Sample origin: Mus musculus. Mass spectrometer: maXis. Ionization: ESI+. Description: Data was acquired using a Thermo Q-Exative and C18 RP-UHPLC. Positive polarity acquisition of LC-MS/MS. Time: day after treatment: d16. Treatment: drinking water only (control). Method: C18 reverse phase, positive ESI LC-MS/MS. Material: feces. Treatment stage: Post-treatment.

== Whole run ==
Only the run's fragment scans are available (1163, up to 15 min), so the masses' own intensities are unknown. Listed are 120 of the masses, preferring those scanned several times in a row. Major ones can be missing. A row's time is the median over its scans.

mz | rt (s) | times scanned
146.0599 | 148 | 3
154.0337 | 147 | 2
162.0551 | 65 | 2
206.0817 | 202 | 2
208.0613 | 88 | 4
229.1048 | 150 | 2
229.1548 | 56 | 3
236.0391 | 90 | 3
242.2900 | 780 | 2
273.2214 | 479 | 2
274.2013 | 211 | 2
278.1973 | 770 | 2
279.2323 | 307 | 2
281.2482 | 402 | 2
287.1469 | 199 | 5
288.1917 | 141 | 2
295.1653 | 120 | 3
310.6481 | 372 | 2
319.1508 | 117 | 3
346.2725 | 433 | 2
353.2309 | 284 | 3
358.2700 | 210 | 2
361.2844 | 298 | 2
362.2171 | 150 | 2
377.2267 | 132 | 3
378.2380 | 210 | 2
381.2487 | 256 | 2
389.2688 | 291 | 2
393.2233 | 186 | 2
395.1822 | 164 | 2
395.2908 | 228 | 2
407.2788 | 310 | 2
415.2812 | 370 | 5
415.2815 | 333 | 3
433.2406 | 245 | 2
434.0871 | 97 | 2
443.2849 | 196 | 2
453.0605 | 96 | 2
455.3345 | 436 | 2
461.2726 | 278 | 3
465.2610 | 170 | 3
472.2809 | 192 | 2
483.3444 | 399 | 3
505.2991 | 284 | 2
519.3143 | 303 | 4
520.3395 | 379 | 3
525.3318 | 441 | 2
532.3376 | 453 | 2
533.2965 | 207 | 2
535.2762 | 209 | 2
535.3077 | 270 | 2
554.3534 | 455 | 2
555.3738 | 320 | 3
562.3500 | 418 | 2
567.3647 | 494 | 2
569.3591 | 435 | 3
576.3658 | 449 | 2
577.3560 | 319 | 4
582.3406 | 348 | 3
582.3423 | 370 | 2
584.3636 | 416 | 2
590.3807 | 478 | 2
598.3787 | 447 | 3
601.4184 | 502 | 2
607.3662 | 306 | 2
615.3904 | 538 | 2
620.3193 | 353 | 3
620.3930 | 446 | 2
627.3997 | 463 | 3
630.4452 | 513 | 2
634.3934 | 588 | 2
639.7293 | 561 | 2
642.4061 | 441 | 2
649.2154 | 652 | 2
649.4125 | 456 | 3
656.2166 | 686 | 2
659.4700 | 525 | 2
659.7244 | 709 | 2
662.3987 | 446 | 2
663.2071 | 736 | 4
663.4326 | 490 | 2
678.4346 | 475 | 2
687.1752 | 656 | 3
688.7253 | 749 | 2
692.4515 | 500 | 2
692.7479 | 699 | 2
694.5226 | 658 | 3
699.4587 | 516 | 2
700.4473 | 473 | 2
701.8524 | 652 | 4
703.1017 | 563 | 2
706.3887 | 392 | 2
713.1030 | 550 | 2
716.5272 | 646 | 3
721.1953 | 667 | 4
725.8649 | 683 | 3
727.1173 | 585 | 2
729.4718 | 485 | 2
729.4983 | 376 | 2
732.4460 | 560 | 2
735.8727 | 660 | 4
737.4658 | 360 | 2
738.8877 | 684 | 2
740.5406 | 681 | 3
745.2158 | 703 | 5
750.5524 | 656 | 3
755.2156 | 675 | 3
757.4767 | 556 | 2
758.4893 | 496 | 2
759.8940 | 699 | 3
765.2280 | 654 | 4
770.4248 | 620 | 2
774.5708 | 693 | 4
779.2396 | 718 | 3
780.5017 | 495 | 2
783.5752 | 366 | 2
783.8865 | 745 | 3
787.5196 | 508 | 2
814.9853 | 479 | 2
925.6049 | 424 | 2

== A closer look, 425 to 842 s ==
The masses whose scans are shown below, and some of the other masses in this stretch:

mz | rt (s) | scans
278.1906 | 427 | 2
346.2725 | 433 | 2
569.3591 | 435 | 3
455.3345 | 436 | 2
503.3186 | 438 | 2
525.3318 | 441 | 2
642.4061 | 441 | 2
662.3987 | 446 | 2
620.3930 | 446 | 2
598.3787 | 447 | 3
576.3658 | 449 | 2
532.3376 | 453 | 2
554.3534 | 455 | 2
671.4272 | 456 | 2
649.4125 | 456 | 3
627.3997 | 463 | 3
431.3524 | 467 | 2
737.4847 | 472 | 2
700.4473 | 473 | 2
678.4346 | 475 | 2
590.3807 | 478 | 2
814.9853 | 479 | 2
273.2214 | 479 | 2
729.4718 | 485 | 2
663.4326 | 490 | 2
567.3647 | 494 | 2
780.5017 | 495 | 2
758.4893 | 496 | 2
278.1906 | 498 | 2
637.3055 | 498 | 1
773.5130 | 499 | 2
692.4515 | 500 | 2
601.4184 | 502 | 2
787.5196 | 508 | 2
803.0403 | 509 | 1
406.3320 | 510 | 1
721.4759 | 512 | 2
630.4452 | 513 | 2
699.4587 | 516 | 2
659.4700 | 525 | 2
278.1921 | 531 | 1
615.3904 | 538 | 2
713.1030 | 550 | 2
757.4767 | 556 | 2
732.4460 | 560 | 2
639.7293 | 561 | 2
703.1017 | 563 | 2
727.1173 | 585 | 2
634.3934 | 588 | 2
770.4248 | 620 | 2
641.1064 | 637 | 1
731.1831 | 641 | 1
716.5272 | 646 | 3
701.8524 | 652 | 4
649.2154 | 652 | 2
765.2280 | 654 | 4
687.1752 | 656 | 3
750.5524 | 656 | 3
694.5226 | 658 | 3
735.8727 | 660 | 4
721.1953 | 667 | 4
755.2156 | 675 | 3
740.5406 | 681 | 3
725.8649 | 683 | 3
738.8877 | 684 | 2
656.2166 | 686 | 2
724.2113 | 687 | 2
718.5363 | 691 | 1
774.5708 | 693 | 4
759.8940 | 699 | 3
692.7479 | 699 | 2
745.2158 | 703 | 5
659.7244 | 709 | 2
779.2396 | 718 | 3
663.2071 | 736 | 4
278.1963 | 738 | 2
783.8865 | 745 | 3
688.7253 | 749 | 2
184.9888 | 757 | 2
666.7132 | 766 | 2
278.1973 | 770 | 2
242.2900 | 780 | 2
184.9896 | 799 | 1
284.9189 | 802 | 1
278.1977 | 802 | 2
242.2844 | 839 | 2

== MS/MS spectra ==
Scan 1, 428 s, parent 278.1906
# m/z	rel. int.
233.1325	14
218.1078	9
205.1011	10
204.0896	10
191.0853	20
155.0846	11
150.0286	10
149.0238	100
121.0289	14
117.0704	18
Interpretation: Ion formula C20H24N+; adduct and structure open. Much of the strong signal is not assigned to this ion.

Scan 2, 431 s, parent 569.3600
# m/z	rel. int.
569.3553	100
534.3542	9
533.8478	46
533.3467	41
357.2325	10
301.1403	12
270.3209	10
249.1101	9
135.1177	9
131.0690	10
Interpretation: Low-mass fragments fit 135.1177 C10H15+. Formula: undetermined. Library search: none.

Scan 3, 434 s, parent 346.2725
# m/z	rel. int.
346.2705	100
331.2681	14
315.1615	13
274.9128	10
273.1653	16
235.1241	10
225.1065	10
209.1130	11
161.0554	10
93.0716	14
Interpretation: Best ion formula, uncertain: C20H37NNaO2+. This scan alone may not settle the call.

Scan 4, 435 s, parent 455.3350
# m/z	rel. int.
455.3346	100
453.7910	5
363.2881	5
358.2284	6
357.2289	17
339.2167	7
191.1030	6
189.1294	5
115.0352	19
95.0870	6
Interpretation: Best ion formula, uncertain: C24H48NaO6+. This scan alone may not settle the call.

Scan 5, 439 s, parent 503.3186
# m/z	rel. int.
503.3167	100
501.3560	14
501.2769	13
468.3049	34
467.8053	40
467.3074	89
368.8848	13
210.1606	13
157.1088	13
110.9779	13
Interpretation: Formula: undetermined. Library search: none.

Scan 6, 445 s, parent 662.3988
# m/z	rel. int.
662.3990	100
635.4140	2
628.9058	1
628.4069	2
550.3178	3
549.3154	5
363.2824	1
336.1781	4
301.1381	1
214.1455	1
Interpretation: Likely Enniatin B, CC(C)C1OC(=O)C(C(C)C)N(C)C(=O)C(C(C)C)OC(=O)C(C(C)C)N(C)C(=O)C(C(C)C)OC(=O)C(C(C)C)N(C)C1=O or a close isomer (C33H57N3O9, [M+Na]+).
Ranked candidates for C33H57N3O9 [M+Na]+: 0.36 Enniatin B, CC(C)C1OC(=O)C(C(C)C)N(C)C(=O)C(C(C)C)OC(=O)C(C(C)C)N(C)C(=O)C(C(C)C)OC(=O)C(C(C)C)N(C)C1=O; 0.11 Cordycecin A, CC(C)CC1NC(=O)C(C(C)C)OC(=O)C(CC(C)C)NC(=O)C(C(C)C)OC(=O)C(CC(C)C)NC(=O)C(C(C)C)OC1=O; 0.07 CCC(C)C1OC(=O)C(C(C)C)N(C)C(=O)C(C(C)C)OC(=O)C(C(C)C)N(C)C(=O)C(C(C)C)OC(=O)C(C(C)C)NC1=O; 0.04 CCC1C(=O)OC(C(C)C)C(=O)N(C)C(C(C)C)C(=O)OC(C(C)C)C(=O)N(C)C(CC(C)C)C(=O)OC(C(C)C)C(=O)N1C (in silico); 0.03 CCC(C)C1C(=O)OC(C(C)C)C(=O)N(C)C(CC)C(=O)OC(C(C)C)C(=O)N(C)C(C(C)C)C(=O)OC(C(C)C)C(=O)N1C (in silico); 0.39 other

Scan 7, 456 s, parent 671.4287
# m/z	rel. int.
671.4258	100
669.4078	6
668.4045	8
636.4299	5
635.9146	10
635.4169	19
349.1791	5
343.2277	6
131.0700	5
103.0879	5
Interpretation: Low-mass fragments fit 103.0879 C4H11N2O+. Formula: undetermined. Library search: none.

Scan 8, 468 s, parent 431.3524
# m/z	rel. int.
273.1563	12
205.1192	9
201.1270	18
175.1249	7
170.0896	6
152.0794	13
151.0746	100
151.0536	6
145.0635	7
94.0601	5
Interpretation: Best ion formula, uncertain: C28H47O3+.
Annotated peaks: 145.0635 C10H9O+; 151.0536 C12H7+; 151.0746 C9H11O2+; 201.1270 C14H17O+

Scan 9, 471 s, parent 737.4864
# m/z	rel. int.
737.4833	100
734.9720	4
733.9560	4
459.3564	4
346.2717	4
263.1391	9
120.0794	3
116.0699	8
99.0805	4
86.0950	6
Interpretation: Low-mass fragments fit 116.0699 C5H10NO2+. Formula: undetermined. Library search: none.

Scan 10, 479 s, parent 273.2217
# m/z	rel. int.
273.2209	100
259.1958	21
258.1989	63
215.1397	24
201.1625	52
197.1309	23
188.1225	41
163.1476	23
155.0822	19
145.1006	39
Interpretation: Ion formula C19H29O+; adduct and structure open.

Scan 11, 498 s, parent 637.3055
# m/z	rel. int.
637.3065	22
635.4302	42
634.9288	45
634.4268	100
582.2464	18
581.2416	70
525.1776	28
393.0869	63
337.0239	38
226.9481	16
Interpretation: Precursor loses C4H8 to 581.2416. Formula: undetermined. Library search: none.

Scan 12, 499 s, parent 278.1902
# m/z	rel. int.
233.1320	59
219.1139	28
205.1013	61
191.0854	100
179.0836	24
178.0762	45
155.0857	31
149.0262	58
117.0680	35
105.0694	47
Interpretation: Ion formula C20H24N+; adduct and structure open.

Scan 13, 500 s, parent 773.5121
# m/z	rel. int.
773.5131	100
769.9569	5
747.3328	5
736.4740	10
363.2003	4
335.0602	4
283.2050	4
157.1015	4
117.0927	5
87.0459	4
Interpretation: Best ion formula, uncertain: C45H74O8P+.

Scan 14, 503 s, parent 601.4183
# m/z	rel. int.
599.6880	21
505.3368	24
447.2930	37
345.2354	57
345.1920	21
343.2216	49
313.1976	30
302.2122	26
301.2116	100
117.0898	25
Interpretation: The ion at 301.2116 would be the monomer if this is a proton-bound dimer. Formula: undetermined. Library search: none.

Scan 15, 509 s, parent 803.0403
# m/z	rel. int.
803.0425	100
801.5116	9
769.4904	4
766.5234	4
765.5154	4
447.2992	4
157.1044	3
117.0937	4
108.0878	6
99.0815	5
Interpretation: Low-mass fragments fit 99.0815 C6H11O+. Formula: undetermined. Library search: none.

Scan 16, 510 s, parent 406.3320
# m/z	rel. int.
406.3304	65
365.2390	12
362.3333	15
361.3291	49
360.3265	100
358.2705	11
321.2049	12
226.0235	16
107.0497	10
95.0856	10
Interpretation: Ion formula C25H44NO3+; adduct and structure open.

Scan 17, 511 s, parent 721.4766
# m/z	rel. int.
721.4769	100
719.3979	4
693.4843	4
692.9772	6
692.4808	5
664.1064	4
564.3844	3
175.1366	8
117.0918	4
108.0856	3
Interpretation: Precursor loses CO to 693.4843. Low-mass fragments fit 117.0918 C6H13O2+. Formula: undetermined. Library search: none.

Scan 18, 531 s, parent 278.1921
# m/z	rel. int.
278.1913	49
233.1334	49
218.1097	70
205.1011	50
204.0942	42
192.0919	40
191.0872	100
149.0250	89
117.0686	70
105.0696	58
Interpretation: Ion formula C20H24N+; adduct and structure open.
Annotated peaks: 105.0696 C8H9+; 117.0686 C9H9+; 205.1011 C16H13+ loss of C4H11N; 233.1334 C18H17+ loss of C2H7N; 278.1913 C20H24N+ precursor

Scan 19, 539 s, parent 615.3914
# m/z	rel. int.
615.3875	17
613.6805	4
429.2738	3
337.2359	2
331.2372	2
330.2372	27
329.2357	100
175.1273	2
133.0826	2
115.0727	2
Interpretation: Formula: undetermined. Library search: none.

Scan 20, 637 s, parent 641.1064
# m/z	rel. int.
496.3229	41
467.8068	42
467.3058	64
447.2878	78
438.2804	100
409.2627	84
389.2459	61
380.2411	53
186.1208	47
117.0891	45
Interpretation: Formula: undetermined. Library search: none.

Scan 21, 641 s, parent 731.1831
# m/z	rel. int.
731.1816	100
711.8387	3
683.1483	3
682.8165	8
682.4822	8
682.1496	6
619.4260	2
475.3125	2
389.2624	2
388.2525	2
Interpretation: Best ion formula, uncertain: C32H36NaO18+. This scan alone may not settle the call.

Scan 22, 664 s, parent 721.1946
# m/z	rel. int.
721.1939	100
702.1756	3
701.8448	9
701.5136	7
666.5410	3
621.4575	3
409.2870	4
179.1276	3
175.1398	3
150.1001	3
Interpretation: Best ion formula, uncertain: C31H38NaO18+.

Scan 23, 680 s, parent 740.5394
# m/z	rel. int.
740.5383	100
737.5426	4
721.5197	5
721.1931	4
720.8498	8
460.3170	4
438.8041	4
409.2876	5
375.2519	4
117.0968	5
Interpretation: Formula: undetermined. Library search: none.

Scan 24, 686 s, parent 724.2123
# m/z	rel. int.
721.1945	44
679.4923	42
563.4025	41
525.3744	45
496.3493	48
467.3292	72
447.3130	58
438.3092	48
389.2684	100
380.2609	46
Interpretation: Formula: undetermined. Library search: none.

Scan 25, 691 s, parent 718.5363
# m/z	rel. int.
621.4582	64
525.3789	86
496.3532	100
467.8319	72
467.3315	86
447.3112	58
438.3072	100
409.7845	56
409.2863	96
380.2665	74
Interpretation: Best ion formula, uncertain: C39H77NO8P+. This scan alone may not settle the call.

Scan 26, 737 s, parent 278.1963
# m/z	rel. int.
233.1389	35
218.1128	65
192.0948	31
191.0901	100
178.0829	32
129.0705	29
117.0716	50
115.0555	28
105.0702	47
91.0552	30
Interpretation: Precursor loses C2H7N to 233.1389. Low-mass fragments fit 105.0702 C8H9+, 91.0552 C7H7+. Formula: undetermined. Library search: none.

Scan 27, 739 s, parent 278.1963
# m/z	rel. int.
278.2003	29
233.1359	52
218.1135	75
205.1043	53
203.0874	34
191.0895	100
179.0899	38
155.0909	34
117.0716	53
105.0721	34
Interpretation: Formula: undetermined. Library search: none.

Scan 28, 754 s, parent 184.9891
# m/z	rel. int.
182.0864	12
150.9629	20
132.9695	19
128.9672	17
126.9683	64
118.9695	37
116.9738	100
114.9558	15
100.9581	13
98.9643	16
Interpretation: Reads as inorganic or metal-containing ion.

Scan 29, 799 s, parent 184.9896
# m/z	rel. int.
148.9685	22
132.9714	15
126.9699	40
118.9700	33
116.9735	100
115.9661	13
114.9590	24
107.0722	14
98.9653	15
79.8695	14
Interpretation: Reads as inorganic or metal-containing ion.

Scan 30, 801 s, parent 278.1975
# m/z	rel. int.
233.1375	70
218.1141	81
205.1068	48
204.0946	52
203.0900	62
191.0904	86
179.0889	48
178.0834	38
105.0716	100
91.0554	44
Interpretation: Formula: undetermined. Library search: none.

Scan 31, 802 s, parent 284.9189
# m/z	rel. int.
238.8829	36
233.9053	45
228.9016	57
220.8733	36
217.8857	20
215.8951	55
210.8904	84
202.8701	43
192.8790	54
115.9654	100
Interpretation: Reads as inorganic or metal-containing ion. This scan alone may not settle the call.

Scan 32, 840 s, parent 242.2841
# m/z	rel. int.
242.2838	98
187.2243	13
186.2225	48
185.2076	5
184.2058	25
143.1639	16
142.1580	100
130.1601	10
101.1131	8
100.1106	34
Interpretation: Ion formula C16H36N+; adduct and structure open. Class: Organonitrogen compounds. This scan alone may not settle the call.
Annotated peaks: 130.1601 C8H20N+; 142.1580 C9H20N+; 184.2058 C12H26N+ loss of C4H10; 186.2225 C12H28N+ loss of C4H8; 242.2838 C16H36N+ precursor

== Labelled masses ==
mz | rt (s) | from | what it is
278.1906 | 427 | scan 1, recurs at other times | probably C20H24N+ (the spectrum may be mixed) (perhaps background, or a peak's tail)
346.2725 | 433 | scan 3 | tentatively C20H37NNaO2+
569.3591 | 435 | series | likely an ethoxylated polymer, in a series with steps of C2H4O
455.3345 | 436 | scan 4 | tentatively C24H48NaO6+
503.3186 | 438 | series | likely an ethoxylated polymer, in a series with steps of C2H4O
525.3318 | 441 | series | likely an ethoxylated polymer, in a series with steps of C2H4O
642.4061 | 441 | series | likely an ethoxylated polymer, in a series with steps of C2H4O
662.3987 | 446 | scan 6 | likely Enniatin B or an isomer, C33H57N3O9 [M+Na]+
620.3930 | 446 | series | likely an ethoxylated polymer, in a series with steps of C2H4O
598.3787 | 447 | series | likely an ethoxylated polymer, in a series with steps of C2H4O
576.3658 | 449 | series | likely an ethoxylated polymer, in a series with steps of C2H4O
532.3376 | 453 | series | likely an ethoxylated polymer, in a series with steps of C2H4O
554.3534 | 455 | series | likely an ethoxylated polymer, in a series with steps of C2H4O
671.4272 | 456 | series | likely an ethoxylated polymer, in a series with steps of C2H4O
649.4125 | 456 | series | likely an ethoxylated polymer, in a series with steps of C2H4O
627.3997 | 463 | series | likely an ethoxylated polymer, in a series with steps of C2H4O
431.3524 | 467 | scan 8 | tentatively C28H47O3+
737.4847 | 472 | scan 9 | unknown
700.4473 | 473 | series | likely an ethoxylated polymer, in a series with steps of C2H4O
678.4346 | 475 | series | likely an ethoxylated polymer, in a series with steps of C2H4O
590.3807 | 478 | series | likely an ethoxylated polymer, in a series with steps of C2H4O
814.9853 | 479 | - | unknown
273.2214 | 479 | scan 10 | probably C19H29O+
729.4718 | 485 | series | likely an ethoxylated polymer, in a series with steps of C2H4O
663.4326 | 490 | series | likely an ethoxylated polymer, in a series with steps of C2H4O
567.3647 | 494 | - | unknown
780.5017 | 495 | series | likely an ethoxylated polymer, in a series with steps of C2H4O
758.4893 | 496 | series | likely an ethoxylated polymer, in a series with steps of C2H4O
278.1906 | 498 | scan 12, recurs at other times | probably C20H24N+ (perhaps background, or a peak's tail)
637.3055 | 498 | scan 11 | unknown
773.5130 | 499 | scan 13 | tentatively C45H74O8P+
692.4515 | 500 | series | likely an ethoxylated polymer, in a series with steps of C2H4O
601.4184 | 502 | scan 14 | unknown
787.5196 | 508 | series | likely an ethoxylated polymer, in a series with steps of C2H4O
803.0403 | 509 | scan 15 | unknown
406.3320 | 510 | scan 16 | probably C25H44NO3+
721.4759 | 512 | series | likely an ethoxylated polymer, in a series with steps of C2H4O
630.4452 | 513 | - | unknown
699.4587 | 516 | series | likely an ethoxylated polymer, in a series with steps of C2H4O
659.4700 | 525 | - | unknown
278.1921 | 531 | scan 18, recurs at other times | C20H24N+ (perhaps background, or a peak's tail)
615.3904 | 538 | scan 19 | unknown
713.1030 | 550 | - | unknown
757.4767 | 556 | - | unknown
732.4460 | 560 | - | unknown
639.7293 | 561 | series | likely an ethoxylated polymer, in a series with steps of C2H4O
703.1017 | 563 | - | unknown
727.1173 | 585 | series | likely an ethoxylated polymer, in a series with steps of C2H4O
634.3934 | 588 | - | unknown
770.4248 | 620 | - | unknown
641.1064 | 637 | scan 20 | unknown
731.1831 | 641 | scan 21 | tentatively C32H36NaO18+
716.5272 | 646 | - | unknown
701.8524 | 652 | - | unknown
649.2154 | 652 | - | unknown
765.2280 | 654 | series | likely an ethoxylated polymer, in a series with steps of C2H4O
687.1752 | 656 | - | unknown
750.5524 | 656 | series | likely an ethoxylated polymer, in a series with steps of C2H4O
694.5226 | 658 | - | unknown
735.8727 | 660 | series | likely an ethoxylated polymer, in a series with steps of C2H4O
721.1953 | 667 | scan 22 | tentatively C31H38NaO18+, in a PEG-type series, so probably a contaminant
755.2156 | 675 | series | likely an ethoxylated polymer, in a series with steps of C2H4O
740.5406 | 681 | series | likely an ethoxylated polymer, in a series with steps of C2H4O
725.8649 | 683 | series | likely an ethoxylated polymer, in a series with steps of C2H4O
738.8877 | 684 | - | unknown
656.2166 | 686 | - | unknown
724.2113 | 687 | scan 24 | unknown
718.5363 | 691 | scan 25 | tentatively C39H77NO8P+
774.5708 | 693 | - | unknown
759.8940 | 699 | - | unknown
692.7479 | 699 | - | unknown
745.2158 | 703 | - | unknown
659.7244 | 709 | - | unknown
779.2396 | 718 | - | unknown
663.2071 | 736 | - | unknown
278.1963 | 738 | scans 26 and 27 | unknown
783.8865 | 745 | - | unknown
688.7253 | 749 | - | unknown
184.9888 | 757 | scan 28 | probably an inorganic or metal-containing ion
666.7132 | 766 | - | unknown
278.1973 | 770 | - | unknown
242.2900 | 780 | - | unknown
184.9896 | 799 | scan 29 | probably an inorganic or metal-containing ion
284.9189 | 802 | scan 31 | probably an inorganic or metal-containing ion
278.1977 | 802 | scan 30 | unknown
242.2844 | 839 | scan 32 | probably C16H36N+